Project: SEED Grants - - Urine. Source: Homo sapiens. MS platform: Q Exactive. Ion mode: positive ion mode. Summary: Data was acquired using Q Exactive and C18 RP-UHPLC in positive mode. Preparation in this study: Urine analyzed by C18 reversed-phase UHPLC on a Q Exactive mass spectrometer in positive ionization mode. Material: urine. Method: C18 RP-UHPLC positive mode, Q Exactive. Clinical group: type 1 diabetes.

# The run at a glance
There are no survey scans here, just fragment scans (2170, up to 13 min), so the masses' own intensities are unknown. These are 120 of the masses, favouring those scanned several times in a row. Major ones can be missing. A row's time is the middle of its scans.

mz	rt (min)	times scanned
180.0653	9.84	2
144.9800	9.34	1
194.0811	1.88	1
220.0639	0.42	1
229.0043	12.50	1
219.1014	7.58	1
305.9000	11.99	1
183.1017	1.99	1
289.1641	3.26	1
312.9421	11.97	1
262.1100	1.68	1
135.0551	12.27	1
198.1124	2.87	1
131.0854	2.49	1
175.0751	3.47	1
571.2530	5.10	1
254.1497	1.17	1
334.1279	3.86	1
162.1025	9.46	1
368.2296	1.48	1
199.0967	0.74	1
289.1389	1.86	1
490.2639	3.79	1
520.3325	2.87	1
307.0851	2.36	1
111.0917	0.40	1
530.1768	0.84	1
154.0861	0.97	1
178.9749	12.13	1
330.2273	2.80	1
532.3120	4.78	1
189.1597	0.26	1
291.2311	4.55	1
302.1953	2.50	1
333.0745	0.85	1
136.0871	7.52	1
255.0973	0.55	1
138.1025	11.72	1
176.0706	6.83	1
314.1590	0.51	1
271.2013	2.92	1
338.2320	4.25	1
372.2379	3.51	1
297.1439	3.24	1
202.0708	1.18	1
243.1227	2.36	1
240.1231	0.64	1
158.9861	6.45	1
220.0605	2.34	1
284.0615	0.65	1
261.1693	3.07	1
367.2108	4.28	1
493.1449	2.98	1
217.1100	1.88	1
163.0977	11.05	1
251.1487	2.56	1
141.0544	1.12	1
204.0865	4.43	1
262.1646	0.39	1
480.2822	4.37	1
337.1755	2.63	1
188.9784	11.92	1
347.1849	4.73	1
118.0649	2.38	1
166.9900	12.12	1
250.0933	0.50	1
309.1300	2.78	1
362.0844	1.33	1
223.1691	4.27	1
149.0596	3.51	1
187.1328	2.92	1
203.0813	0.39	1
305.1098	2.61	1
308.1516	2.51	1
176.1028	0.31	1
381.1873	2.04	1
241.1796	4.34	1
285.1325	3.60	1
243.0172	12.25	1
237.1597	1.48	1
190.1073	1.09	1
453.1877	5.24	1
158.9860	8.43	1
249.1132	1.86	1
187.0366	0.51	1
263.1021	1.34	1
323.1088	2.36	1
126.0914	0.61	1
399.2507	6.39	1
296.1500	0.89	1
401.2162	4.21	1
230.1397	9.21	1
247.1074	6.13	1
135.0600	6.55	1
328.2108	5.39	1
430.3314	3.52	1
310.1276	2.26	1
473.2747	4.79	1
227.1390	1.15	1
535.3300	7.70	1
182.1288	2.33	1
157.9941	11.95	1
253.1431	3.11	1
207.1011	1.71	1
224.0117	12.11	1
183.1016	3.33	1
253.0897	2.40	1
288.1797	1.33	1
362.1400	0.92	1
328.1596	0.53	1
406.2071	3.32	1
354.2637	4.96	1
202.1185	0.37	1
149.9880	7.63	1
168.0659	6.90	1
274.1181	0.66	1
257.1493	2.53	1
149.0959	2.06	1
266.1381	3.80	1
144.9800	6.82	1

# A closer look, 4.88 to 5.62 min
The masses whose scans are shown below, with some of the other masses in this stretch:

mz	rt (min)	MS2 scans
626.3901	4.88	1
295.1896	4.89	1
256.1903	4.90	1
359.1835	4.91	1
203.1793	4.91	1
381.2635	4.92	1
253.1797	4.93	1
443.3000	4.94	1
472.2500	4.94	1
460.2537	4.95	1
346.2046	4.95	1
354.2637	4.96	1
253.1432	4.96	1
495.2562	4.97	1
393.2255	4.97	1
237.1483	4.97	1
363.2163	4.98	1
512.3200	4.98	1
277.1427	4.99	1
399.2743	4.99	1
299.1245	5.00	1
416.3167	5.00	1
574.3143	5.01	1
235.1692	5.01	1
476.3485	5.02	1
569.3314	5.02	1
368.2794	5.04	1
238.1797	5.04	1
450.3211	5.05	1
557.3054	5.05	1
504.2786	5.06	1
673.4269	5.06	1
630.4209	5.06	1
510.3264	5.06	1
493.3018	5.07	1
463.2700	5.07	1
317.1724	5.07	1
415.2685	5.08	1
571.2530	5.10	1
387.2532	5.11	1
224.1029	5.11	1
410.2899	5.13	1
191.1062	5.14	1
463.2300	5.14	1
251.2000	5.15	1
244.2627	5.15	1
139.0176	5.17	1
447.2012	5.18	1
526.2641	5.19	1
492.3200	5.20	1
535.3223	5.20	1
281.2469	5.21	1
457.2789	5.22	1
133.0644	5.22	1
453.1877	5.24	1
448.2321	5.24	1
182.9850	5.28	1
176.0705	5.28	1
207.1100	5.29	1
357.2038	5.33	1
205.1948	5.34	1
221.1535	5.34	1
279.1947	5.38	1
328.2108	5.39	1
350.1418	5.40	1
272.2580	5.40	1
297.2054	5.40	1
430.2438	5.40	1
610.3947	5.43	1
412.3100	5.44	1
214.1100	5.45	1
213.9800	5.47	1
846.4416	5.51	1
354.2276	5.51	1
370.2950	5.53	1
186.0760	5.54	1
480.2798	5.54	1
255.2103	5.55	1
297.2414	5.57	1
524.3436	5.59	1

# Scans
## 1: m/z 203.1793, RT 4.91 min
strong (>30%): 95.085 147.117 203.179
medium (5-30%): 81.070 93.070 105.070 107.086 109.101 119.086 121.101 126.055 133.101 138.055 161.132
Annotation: Composition C15H23+; not identified further. (p = 1.00).
Peak formulas, by exact mass: m/z 81.070 C6H9+ | m/z 93.070 C7H9+ | m/z 95.085 C7H11+ | m/z 105.070 C8H9+ (loss of C7H14) | m/z 107.086 C8H11+ (loss of C7H12) | m/z 109.101 C8H13+ (loss of C7H10) | m/z 119.086 C9H11+ (loss of C6H12) | m/z 121.101 C9H13+ (loss of C6H10) | m/z 133.101 C10H13+ (loss of C5H10) | m/z 147.117 C11H15+ (loss of C4H8) | m/z 161.132 C12H17+ (loss of C3H6) | m/z 203.179 precursor

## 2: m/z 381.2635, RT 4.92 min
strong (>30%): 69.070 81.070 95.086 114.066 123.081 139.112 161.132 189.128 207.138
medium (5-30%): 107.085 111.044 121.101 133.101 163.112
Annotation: Composition C22H37O5+; not identified further. (p = 1.00).
Peak formulas, by exact mass: m/z 69.070 C5H9+ | m/z 81.070 C6H9+ | m/z 95.086 C7H11+ | m/z 107.085 C8H11+ | m/z 111.044 C6H7O2+ | m/z 121.101 C9H13+ | m/z 123.081 C8H11O+ | m/z 133.101 C10H13+ | m/z 139.112 C9H15O+ | m/z 161.132 C12H17+ | m/z 163.112 C11H15O+ | m/z 189.128 C13H17O+ | m/z 207.138 C13H19O2+

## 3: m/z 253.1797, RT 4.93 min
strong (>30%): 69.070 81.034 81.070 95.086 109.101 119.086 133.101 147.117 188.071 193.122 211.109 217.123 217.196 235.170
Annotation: Composition C15H25O3+; not identified further. (p = 1.00).
Peak formulas, by exact mass: m/z 69.070 C5H9+ | m/z 81.034 C5H5O+ | m/z 81.070 C6H9+ | m/z 95.086 C7H11+ | m/z 109.101 C8H13+ | m/z 119.086 C9H11+ | m/z 133.101 C10H13+ | m/z 147.117 C11H15+ | m/z 193.122 C12H17O2+ (loss of C3H8O) | m/z 235.170 C15H23O2+ (loss of H2O)

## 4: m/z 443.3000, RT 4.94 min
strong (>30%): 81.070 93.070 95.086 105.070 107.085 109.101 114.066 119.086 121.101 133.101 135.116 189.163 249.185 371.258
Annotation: Formula candidates: C24H43O7+ 0.80. The first would be C24H42O7 as [M+H]+. Under C24H43O7+: assigned product ions: 371.258 C24H35O3+, 249.185 C16H25O2+, 189.163 C14H21+, 135.116 C10H15+, 133.101 C10H13+, 121.101 C9H13+, 119.086 C9H11+, 109.101 C8H13+, 107.085 C8H11+, 105.070 C8H9+, 95.086 C7H11+, 93.070 C7H9+, 81.070 C6H9+. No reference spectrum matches.

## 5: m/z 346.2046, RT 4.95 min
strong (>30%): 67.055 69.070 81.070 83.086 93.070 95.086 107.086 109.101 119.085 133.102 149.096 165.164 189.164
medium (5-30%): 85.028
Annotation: Composition C17H32NO4S+; not identified further. (p = 0.97).
Peak formulas, by exact mass: m/z 67.055 C5H7+ | m/z 69.070 C5H9+ | m/z 81.070 C6H9+ | m/z 83.086 C6H11+ | m/z 85.028 C4H5O2+ | m/z 93.070 C7H9+ | m/z 95.086 C7H11+ | m/z 107.086 C8H11+ | m/z 109.101 C8H13+ | m/z 119.085 C9H11+ | m/z 133.102 C10H13+ | m/z 149.096 C10H13O+ | m/z 165.164 C12H21+ | m/z 189.164 C14H21+

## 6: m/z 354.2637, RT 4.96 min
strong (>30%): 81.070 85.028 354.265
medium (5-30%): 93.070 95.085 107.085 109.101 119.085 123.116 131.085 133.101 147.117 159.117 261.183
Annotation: Lipid: CAR 13:2 (C20H35NO4, [M+H]+).
Peak formulas, by exact mass: m/z 81.070 C6H9+ | m/z 85.028 C4H5O2+ | m/z 93.070 C7H9+ | m/z 95.085 C7H11+ | m/z 107.085 C8H11+ | m/z 109.101 C8H13+ | m/z 119.085 C9H11+ | m/z 123.116 C9H15+ | m/z 131.085 C10H11+ | m/z 133.101 C10H13+ | m/z 147.117 C11H15+ | m/z 159.117 C12H15+ | m/z 354.265 precursor

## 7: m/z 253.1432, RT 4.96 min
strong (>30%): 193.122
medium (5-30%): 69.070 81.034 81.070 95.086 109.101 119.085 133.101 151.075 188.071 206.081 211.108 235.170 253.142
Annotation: Likely formula C14H20O4 ([M+H]+, ion C14H21O4+). (p = 0.90).
Peak formulas, by exact mass: m/z 69.070 C5H9+ | m/z 81.034 C5H5O+ | m/z 81.070 C6H9+ | m/z 95.086 C7H11+ | m/z 109.101 C8H13+ | m/z 119.085 C9H11+ | m/z 133.101 C10H13+ | m/z 151.075 C9H11O2+ | m/z 193.122 C12H17O2+ (loss of C2H4O2) | m/z 253.142 precursor

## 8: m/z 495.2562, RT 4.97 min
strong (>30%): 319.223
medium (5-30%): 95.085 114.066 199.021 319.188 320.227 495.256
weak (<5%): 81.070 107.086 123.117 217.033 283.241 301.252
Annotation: Likely formula C24H40O9 ([M+Na]+, ion C24H40NaO9+). (p = 0.95).
Peak formulas, by exact mass: m/z 95.085 C7H11+ | m/z 199.021 C6H8NaO6+ | m/z 319.188 C17H28NaO4+ | m/z 319.223 C18H32NaO3+ | m/z 495.256 precursor

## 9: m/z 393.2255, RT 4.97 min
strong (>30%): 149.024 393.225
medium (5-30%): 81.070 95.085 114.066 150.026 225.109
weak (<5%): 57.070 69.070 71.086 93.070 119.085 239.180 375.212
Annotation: Fragments with one fitting formula: 119.085 C9H11+, 95.085 C7H11+, 93.070 C7H9+, 81.070 C6H9+, 71.086 C5H11+, 69.070 C5H9+, 57.070 C4H9+. Formula: undetermined. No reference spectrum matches.

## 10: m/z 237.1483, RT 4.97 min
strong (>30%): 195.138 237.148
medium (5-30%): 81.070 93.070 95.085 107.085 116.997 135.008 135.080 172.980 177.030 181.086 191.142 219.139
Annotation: Composition C14H21O3+; not identified further. (p = 0.99).
Peak formulas, by exact mass: m/z 81.070 C6H9+ | m/z 93.070 C7H9+ | m/z 95.085 C7H11+ | m/z 107.085 C8H11+ | m/z 135.080 C9H11O+ | m/z 181.086 C10H13O3+ (loss of C4H8) | m/z 191.142 C13H19O+ (loss of CH2O2) | m/z 195.138 C12H19O2+ (loss of C2H2O) | m/z 219.139 C14H19O2+ (loss of H2O) | m/z 237.148 precursor

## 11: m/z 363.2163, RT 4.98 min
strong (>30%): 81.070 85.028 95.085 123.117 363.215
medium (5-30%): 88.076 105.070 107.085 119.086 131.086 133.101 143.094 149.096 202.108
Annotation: Fragments with one fitting formula: 149.096 C10H13O+, 133.101 C10H13+, 131.086 C10H11+, 123.117 C9H15+, 119.086 C9H11+, 107.085 C8H11+, 105.070 C8H9+, 95.085 C7H11+, 88.076 C4H10NO+, 85.028 C4H5O2+, 81.070 C6H9+. Formula: undetermined. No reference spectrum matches.

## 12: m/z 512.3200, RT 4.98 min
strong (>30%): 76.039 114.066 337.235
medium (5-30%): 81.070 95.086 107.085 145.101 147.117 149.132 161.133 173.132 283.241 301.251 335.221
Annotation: Composition C27H46NO8+; not identified further. This scan alone may not settle the call.

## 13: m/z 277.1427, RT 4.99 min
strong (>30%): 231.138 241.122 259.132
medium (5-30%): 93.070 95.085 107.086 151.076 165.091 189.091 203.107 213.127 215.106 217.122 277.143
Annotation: Likely formula C16H20O4 ([M+H]+, ion C16H21O4+). (p = 0.84).
Candidates, with the chance of each: CC1=C(C)C(=O)C(CCC2(C)CCC(=O)O2)=C(C)C1=O as [M+H]+, p=21% | CC(=CCC1=C(C)C(=O)C(C)=C(C)C1=O)CCC(=O)O as [M+H]+, p=16% | Tocopheronic acid, CC1=C(C)C(=O)C(CCC(C)(O)CCC(=O)O)=C(C)C1=O as [M+H-H2O]+, p=7% | not listed, p=56%
Peak formulas, by exact mass: m/z 93.070 C7H9+ | m/z 95.085 C7H11+ | m/z 107.086 C8H11+ | m/z 151.076 C9H11O2+ | m/z 165.091 C10H13O2+ | m/z 189.091 C12H13O2+ (loss of C4H8O2) | m/z 203.107 C13H15O2+ (loss of C3H6O2) | m/z 213.127 C15H17O+ (loss of CH2O2 + H2O) | m/z 215.106 C14H15O2+ (loss of C2H6O2) | m/z 217.122 C14H17O2+ (loss of C2H4O2) | m/z 231.138 C15H19O2+ (loss of CH2O2) | m/z 241.122 C16H17O2+ (loss of 2 H2O) | m/z 259.132 C16H19O3+ (loss of H2O) | m/z 277.143 precursor

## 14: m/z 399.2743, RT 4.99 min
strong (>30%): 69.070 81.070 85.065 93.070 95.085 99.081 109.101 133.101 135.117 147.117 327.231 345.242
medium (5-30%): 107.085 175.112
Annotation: Likely formula C22H38O6 ([M+H]+, ion C22H39O6+). (p = 0.85).
Peak formulas, by exact mass: m/z 69.070 C5H9+ | m/z 81.070 C6H9+ | m/z 85.065 C5H9O+ | m/z 93.070 C7H9+ | m/z 95.085 C7H11+ | m/z 99.081 C6H11O+ | m/z 107.085 C8H11+ | m/z 109.101 C8H13+ | m/z 133.101 C10H13+ | m/z 135.117 C10H15+ | m/z 147.117 C11H15+ | m/z 175.112 C12H15O+ | m/z 327.231 C22H31O2+ | m/z 345.242 C22H33O3+ (loss of 3 H2O)

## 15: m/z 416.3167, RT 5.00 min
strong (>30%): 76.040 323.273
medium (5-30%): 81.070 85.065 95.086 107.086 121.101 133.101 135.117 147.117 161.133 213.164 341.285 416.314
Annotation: Composition C26H42NO3+; not identified further. (p = 1.00).
Peak formulas, by exact mass: m/z 76.040 C2H6NO2+ | m/z 81.070 C6H9+ | m/z 85.065 C5H9O+ | m/z 95.086 C7H11+ | m/z 107.086 C8H11+ | m/z 121.101 C9H13+ | m/z 133.101 C10H13+ | m/z 135.117 C10H15+ | m/z 147.117 C11H15+ | m/z 161.133 C12H17+ | m/z 213.164 C16H21+ | m/z 323.273 C24H35+ (loss of C2H7NO3) | m/z 341.285 C24H37O+ (loss of C2H5NO2) | m/z 416.314 precursor

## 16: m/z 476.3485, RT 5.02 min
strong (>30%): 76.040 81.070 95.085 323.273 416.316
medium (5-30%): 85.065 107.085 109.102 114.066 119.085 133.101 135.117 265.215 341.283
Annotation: Likely formula C27H45N3O4 ([M+H]+, ion C27H46N3O4+). (p = 0.92). Class: Steroids and steroid derivatives.
Candidates for C27H45N3O4 [M+H]+, with the chance of each: CC(CCC(=O)NCC(=O)O)C1CCC2C3CCC4CC(NC(N)=O)CCC4(C)C3CCC12C (in silico), p=15% | not listed, p=85%
Peak formulas, by exact mass: m/z 76.040 C2H6NO2+ | m/z 81.070 C6H9+ | m/z 85.065 C5H9O+ | m/z 95.085 C7H11+ | m/z 107.085 C8H11+ | m/z 109.102 C8H13+ | m/z 114.066 C4H8N3O+ | m/z 119.085 C9H11+ | m/z 133.101 C10H13+ | m/z 135.117 C10H15+ | m/z 323.273 C24H35+ | m/z 341.283 C24H37O+ | m/z 416.316 C26H42NO3+ (loss of CH4N2O)

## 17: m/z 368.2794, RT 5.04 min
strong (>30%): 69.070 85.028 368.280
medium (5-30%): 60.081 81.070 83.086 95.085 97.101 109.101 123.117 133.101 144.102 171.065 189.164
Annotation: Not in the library, but it fragments like CAR 18:2 offset by -56.0626 = -C4H8. Ion C21H38NO4+, neutral C21H37NO4. Treat the relationship as a lead only.
Peak formulas, by exact mass: m/z 60.081 C3H10N+ | m/z 69.070 C5H9+ | m/z 81.070 C6H9+ | m/z 83.086 C6H11+ | m/z 85.028 C4H5O2+ | m/z 95.085 C7H11+ | m/z 97.101 C7H13+ | m/z 109.101 C8H13+ | m/z 123.117 C9H15+ | m/z 144.102 C7H14NO2+ | m/z 189.164 C14H21+ | m/z 368.280 precursor

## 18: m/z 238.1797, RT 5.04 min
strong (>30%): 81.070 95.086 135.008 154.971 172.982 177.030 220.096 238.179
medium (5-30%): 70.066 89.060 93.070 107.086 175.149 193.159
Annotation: Best ion formula, uncertain: C14H24NO2+. (p = 0.63).
Peak formulas, by exact mass: m/z 81.070 C6H9+ | m/z 93.070 C7H9+ | m/z 95.086 C7H11+ | m/z 107.086 C8H11+ | m/z 193.159 C13H21O+ (loss of CH3NO) | m/z 238.179 precursor

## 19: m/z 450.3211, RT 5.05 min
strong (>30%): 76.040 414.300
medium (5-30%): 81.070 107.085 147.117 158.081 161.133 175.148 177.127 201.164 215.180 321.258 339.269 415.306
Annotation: [M+H]+ of Glycoursodeoxycholic acid (C26H43NO5); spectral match. CC(CCC(=O)NCC(=O)O)C1CCC2C3C(O)CC4CC(O)CCC4(C)C3CCC12C Alternative with the same formula: glycodeoxycholic acid (CC(CCC(=O)NCC(=O)O)C1CCC2C3CCC4CC(O)CCC4(C)C3CC(O)C12C). Belongs to Lipids and lipid-like molecules > Steroids and steroid derivatives.
Peak formulas, by exact mass: m/z 76.040 C2H6NO2+ | m/z 81.070 C6H9+ | m/z 107.085 C8H11+ | m/z 147.117 C11H15+ | m/z 158.081 C7H12NO3+ | m/z 161.133 C12H17+ | m/z 175.148 C13H19+ | m/z 177.127 C12H17O+ | m/z 201.164 C15H21+ | m/z 215.180 C16H23+ | m/z 321.258 C24H33+ | m/z 339.269 C24H35O+ | m/z 414.300 C26H40NO3+ (loss of 2 H2O)

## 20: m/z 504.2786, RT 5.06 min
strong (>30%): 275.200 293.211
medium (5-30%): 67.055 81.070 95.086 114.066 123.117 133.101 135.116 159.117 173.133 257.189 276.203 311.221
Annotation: Likely formula C24H38O10 ([M+NH4]+, ion C24H42NO10+). (p = 0.92).
Peak formulas, by exact mass: m/z 67.055 C5H7+ | m/z 81.070 C6H9+ | m/z 95.086 C7H11+ | m/z 123.117 C9H15+ | m/z 133.101 C10H13+ | m/z 135.116 C10H15+ | m/z 159.117 C12H15+ | m/z 173.133 C13H17+ | m/z 257.189 C18H25O+ | m/z 275.200 C18H27O2+ | m/z 293.211 C18H29O3+ | m/z 311.221 C18H31O4+

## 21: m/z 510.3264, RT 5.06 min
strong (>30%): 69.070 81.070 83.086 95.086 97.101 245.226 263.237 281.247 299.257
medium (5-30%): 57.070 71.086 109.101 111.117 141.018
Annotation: Likely formula C24H44O10 ([M+NH4]+, ion C24H48NO10+). (p = 0.93).
Peak formulas, by exact mass: m/z 57.070 C4H9+ | m/z 69.070 C5H9+ | m/z 71.086 C5H11+ | m/z 81.070 C6H9+ | m/z 83.086 C6H11+ | m/z 95.086 C7H11+ | m/z 97.101 C7H13+ | m/z 109.101 C8H13+ | m/z 111.117 C8H15+ | m/z 141.018 C6H5O4+ | m/z 245.226 C18H29+ | m/z 263.237 C18H31O+ | m/z 281.247 C18H33O2+ | m/z 299.257 C18H35O3+

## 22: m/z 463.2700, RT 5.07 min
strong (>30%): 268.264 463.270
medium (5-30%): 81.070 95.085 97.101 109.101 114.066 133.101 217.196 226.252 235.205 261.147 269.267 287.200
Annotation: Fragments with one fitting formula: 133.101 C10H13+, 109.101 C8H13+, 97.101 C7H13+, 95.085 C7H11+, 81.070 C6H9+. Formula: undetermined. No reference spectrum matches.

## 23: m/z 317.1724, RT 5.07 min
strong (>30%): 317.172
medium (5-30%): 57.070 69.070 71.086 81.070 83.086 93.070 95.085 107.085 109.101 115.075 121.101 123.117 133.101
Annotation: Likely formula C17H26O4 ([M+Na]+, ion C17H26NaO4+). (p = 0.75).
Candidates for C17H26O4 [M+Na]+, with the chance of each: Embelin, CCCCCCCCCCCC1=C(O)C(=O)C=C(O)C1=O, p=18% | not listed, p=82%
Peak formulas, by exact mass: m/z 57.070 C4H9+ | m/z 69.070 C5H9+ | m/z 71.086 C5H11+ | m/z 81.070 C6H9+ | m/z 83.086 C6H11+ | m/z 93.070 C7H9+ | m/z 95.085 C7H11+ | m/z 107.085 C8H11+ | m/z 109.101 C8H13+ | m/z 115.075 C6H11O2+ | m/z 121.101 C9H13+ | m/z 123.117 C9H15+ | m/z 133.101 C10H13+ | m/z 317.172 precursor

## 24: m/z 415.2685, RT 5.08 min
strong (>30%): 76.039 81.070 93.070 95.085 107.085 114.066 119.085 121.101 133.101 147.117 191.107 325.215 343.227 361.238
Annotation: Losses from the precursor: 3 H2O to 361.238. Fragments with one fitting formula: 147.117 C11H15+, 133.101 C10H13+, 121.101 C9H13+, 119.085 C9H11+, 114.066 C4H8N3O+, 107.085 C8H11+, 95.085 C7H11+, 93.070 C7H9+, 81.070 C6H9+, 76.039 C2H6NO2+. Formula: undetermined. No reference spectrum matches.

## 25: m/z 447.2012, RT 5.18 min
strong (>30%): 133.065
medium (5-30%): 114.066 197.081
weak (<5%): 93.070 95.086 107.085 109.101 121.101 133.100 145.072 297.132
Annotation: Best ion formula, uncertain: C24H31O8+. (p = 0.58).
Peak formulas, by exact mass: m/z 95.086 C7H11+ | m/z 133.065 C9H9O+ | m/z 197.081 C10H13O4+

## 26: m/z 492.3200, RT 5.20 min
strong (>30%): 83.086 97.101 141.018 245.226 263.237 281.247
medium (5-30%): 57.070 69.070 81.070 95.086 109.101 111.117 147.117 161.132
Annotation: Fragments with one fitting formula: 161.132 C12H17+, 147.117 C11H15+, 111.117 C8H15+, 109.101 C8H13+, 97.101 C7H13+, 95.086 C7H11+, 83.086 C6H11+, 81.070 C6H9+, 69.070 C5H9+, 57.070 C4H9+. Formula: undetermined. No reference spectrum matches.

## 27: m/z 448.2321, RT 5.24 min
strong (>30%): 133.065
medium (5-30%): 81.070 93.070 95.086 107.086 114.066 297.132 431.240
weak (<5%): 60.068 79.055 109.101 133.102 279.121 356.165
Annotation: Best ion formula, uncertain: C24H34NO7+. (p = 0.59).
Peak formulas, by exact mass: m/z 81.070 C6H9+ | m/z 93.070 C7H9+ | m/z 95.086 C7H11+ | m/z 107.086 C8H11+ | m/z 109.101 C8H13+ | m/z 133.065 C9H9O+ | m/z 279.121 C15H19O5+ | m/z 297.132 C15H21O6+

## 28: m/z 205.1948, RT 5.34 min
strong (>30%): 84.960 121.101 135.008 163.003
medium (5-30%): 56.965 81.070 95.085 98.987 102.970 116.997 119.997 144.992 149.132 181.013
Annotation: Composition C15H25+; not identified further. Some main peaks are unassigned, so the spectrum may be mixed.

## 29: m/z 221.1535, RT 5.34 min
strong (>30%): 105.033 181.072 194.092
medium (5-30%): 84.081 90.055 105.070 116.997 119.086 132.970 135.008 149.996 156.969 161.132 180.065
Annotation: Losses from the precursor: C2H4O2 to 161.132. Fragments with one fitting formula: 161.132 C12H17+, 119.086 C9H11+, 105.070 C8H9+, 84.081 C5H10N+. Formula: undetermined. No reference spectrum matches.

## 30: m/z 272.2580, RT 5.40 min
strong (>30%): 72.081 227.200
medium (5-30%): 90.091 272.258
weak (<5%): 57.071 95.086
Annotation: Level 3: related to the [M+H]+ ion of Lauryl diethanolamide, CCCCCCCCCCCC(=O)N(CCO)CCO, with -O (-15.9949 Da). Ion C16H34NO2+, neutral C16H33NO2. Probably one oxygen fewer (a deoxy form); the site is not known. Treat the relationship as a lead only.
Peak formulas, by exact mass: m/z 57.071 C4H9+ | m/z 72.081 C4H10N+ | m/z 90.091 C4H12NO+ | m/z 95.086 C7H11+ | m/z 227.200 C14H27O2+ (loss of C2H7N) | m/z 272.258 precursor

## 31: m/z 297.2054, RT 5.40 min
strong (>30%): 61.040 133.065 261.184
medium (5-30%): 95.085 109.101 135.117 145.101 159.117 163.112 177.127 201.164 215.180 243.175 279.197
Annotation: Best ion formula, uncertain: C17H29O4+. (p = 0.79).
Peak formulas, by exact mass: m/z 95.085 C7H11+ | m/z 109.101 C8H13+ | m/z 133.065 C9H9O+ | m/z 135.117 C10H15+ | m/z 145.101 C11H13+ | m/z 159.117 C12H15+ | m/z 163.112 C11H15O+ | m/z 177.127 C12H17O+ | m/z 201.164 C15H21+ | m/z 215.180 C16H23+ | m/z 243.175 C17H23O+ (loss of 3 H2O) | m/z 261.184 C17H25O2+ (loss of 2 H2O) | m/z 279.197 C17H27O3+ (loss of H2O)

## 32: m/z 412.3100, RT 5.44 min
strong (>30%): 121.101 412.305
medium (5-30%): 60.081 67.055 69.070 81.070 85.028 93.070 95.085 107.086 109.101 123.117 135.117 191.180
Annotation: Fragments with one fitting formula: 135.117 C10H15+, 123.117 C9H15+, 121.101 C9H13+, 109.101 C8H13+, 107.086 C8H11+, 95.085 C7H11+, 93.070 C7H9+, 85.028 C4H5O2+, 81.070 C6H9+, 69.070 C5H9+, 67.055 C5H7+, 60.081 C3H10N+. Formula: undetermined. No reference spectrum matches.

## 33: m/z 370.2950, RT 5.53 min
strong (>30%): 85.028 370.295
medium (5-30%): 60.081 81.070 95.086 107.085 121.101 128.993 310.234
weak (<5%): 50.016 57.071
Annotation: Likely formula C21H40NO4 ([M]+, ion C21H40NO4+). (p = 0.85). Class: Fatty Acyls.
Peak formulas, by exact mass: m/z 57.071 C4H9+ | m/z 60.081 C3H10N+ | m/z 81.070 C6H9+ | m/z 85.028 C4H5O2+ | m/z 95.086 C7H11+ | m/z 107.085 C8H11+ | m/z 121.101 C9H13+ | m/z 370.295 precursor

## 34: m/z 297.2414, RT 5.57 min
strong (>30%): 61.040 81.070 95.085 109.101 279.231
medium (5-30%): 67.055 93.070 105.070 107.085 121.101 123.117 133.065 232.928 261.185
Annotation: Best ion formula, uncertain: C18H33O3+. (p = 0.90).
Peak formulas, by exact mass: m/z 67.055 C5H7+ | m/z 81.070 C6H9+ | m/z 93.070 C7H9+ | m/z 95.085 C7H11+ | m/z 105.070 C8H9+ | m/z 107.085 C8H11+ | m/z 109.101 C8H13+ | m/z 121.101 C9H13+ | m/z 123.117 C9H15+ | m/z 133.065 C9H9O+ | m/z 279.231 C18H31O2+ (loss of H2O)

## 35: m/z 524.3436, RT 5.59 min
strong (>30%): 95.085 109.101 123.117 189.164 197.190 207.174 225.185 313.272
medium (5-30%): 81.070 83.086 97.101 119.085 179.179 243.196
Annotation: Formula candidates: C25H50NO10+ 0.51. The first would be C25H46O10 as [M+NH4]+. Under C25H50NO10+: assigned ions: 313.272 C19H37O3+, 243.196 C14H27O3+, 225.185 C14H25O2+, 207.174 C14H23O+, 197.190 C13H25O+, 189.164 C14H21+, 179.179 C13H23+, 123.117 C9H15+, 119.085 C9H11+, 109.101 C8H13+, 97.101 C7H13+, 95.085 C7H11+, 83.086 C6H11+, 81.070 C6H9+. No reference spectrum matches.

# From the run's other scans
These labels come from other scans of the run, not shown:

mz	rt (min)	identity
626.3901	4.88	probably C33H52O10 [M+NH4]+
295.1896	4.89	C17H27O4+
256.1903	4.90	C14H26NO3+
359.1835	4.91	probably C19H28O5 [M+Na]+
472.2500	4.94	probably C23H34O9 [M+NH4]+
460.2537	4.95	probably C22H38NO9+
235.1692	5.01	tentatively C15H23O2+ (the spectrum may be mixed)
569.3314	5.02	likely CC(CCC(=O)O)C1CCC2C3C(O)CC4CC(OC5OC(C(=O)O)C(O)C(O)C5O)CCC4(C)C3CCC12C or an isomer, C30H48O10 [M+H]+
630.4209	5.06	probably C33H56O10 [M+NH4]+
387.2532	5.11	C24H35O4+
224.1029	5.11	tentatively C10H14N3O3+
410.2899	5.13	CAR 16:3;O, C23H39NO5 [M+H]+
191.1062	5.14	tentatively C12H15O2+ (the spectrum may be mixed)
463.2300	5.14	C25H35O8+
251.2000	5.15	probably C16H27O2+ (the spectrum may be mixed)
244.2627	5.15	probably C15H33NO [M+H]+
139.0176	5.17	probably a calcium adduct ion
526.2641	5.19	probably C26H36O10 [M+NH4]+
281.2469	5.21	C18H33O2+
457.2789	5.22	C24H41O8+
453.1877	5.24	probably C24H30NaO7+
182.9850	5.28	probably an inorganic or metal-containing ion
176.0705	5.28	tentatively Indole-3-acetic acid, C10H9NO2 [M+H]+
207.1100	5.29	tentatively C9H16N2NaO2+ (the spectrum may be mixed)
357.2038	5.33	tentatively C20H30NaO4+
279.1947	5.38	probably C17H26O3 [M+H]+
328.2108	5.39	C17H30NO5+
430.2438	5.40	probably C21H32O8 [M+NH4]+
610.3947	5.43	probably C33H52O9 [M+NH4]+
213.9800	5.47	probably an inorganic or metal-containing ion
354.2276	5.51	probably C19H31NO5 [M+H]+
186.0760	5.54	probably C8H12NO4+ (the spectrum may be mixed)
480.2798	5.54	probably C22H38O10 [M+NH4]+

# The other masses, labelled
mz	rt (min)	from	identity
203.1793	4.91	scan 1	C15H23+
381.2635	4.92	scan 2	C22H37O5+
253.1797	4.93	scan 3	C15H25O3+
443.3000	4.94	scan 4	no label
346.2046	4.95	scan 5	C17H32NO4S+
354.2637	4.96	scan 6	CAR 13:2, C20H35NO4 [M+H]+
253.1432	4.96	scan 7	probably C14H20O4 [M+H]+
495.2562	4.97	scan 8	probably C24H40O9 [M+Na]+
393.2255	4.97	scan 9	no label
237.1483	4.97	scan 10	C14H21O3+
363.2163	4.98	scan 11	no label
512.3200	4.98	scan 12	probably C27H46NO8+
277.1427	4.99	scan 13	probably C16H20O4 [M+H]+
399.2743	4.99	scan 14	probably C22H38O6 [M+H]+
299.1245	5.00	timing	probably [M+Na]+ of the molecule that gives 277.1427 (C16H20O4)
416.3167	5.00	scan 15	C26H42NO3+
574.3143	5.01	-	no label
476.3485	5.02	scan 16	probably C27H45N3O4 [M+H]+
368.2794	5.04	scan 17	C21H38NO4+
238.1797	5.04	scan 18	tentatively C14H24NO2+
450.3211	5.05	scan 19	putatively Glycoursodeoxycholic acid or an isomer, C26H43NO5 [M+H]+
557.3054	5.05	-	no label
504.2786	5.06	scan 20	probably C24H38O10 [M+NH4]+
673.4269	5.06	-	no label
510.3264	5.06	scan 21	probably C24H44O10 [M+NH4]+
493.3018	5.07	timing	probably [M+H]+ of the molecule that gives 510.3264 (C24H44O10)
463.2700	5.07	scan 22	no label
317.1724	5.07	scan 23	probably C17H26O4 [M+Na]+
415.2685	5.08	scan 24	no label
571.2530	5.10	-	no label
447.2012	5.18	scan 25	tentatively C24H31O8+
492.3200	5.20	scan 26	no label
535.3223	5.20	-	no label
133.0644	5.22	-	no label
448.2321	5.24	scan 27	tentatively C24H34NO7+
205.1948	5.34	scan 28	probably C15H25+ (the spectrum may be mixed)
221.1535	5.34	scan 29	no label
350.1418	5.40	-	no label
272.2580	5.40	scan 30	probably C16H33NO2 [M+H]+
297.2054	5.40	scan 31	tentatively C17H29O4+
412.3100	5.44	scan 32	no label
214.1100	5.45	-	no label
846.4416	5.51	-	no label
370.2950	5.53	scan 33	probably C21H40NO4 [M]+
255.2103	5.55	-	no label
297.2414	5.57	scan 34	tentatively C18H33O3+
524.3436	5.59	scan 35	no label

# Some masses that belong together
- At 4.99 min, 2 masses probably come from one molecule, C16H20O4: 277.1427 [M+H]+ and 299.1245 [M+Na]+.
- At 5.06 min, 2 masses probably come from one molecule, C24H44O10: 510.3264 [M+NH4]+ and 493.3018 [M+H]+.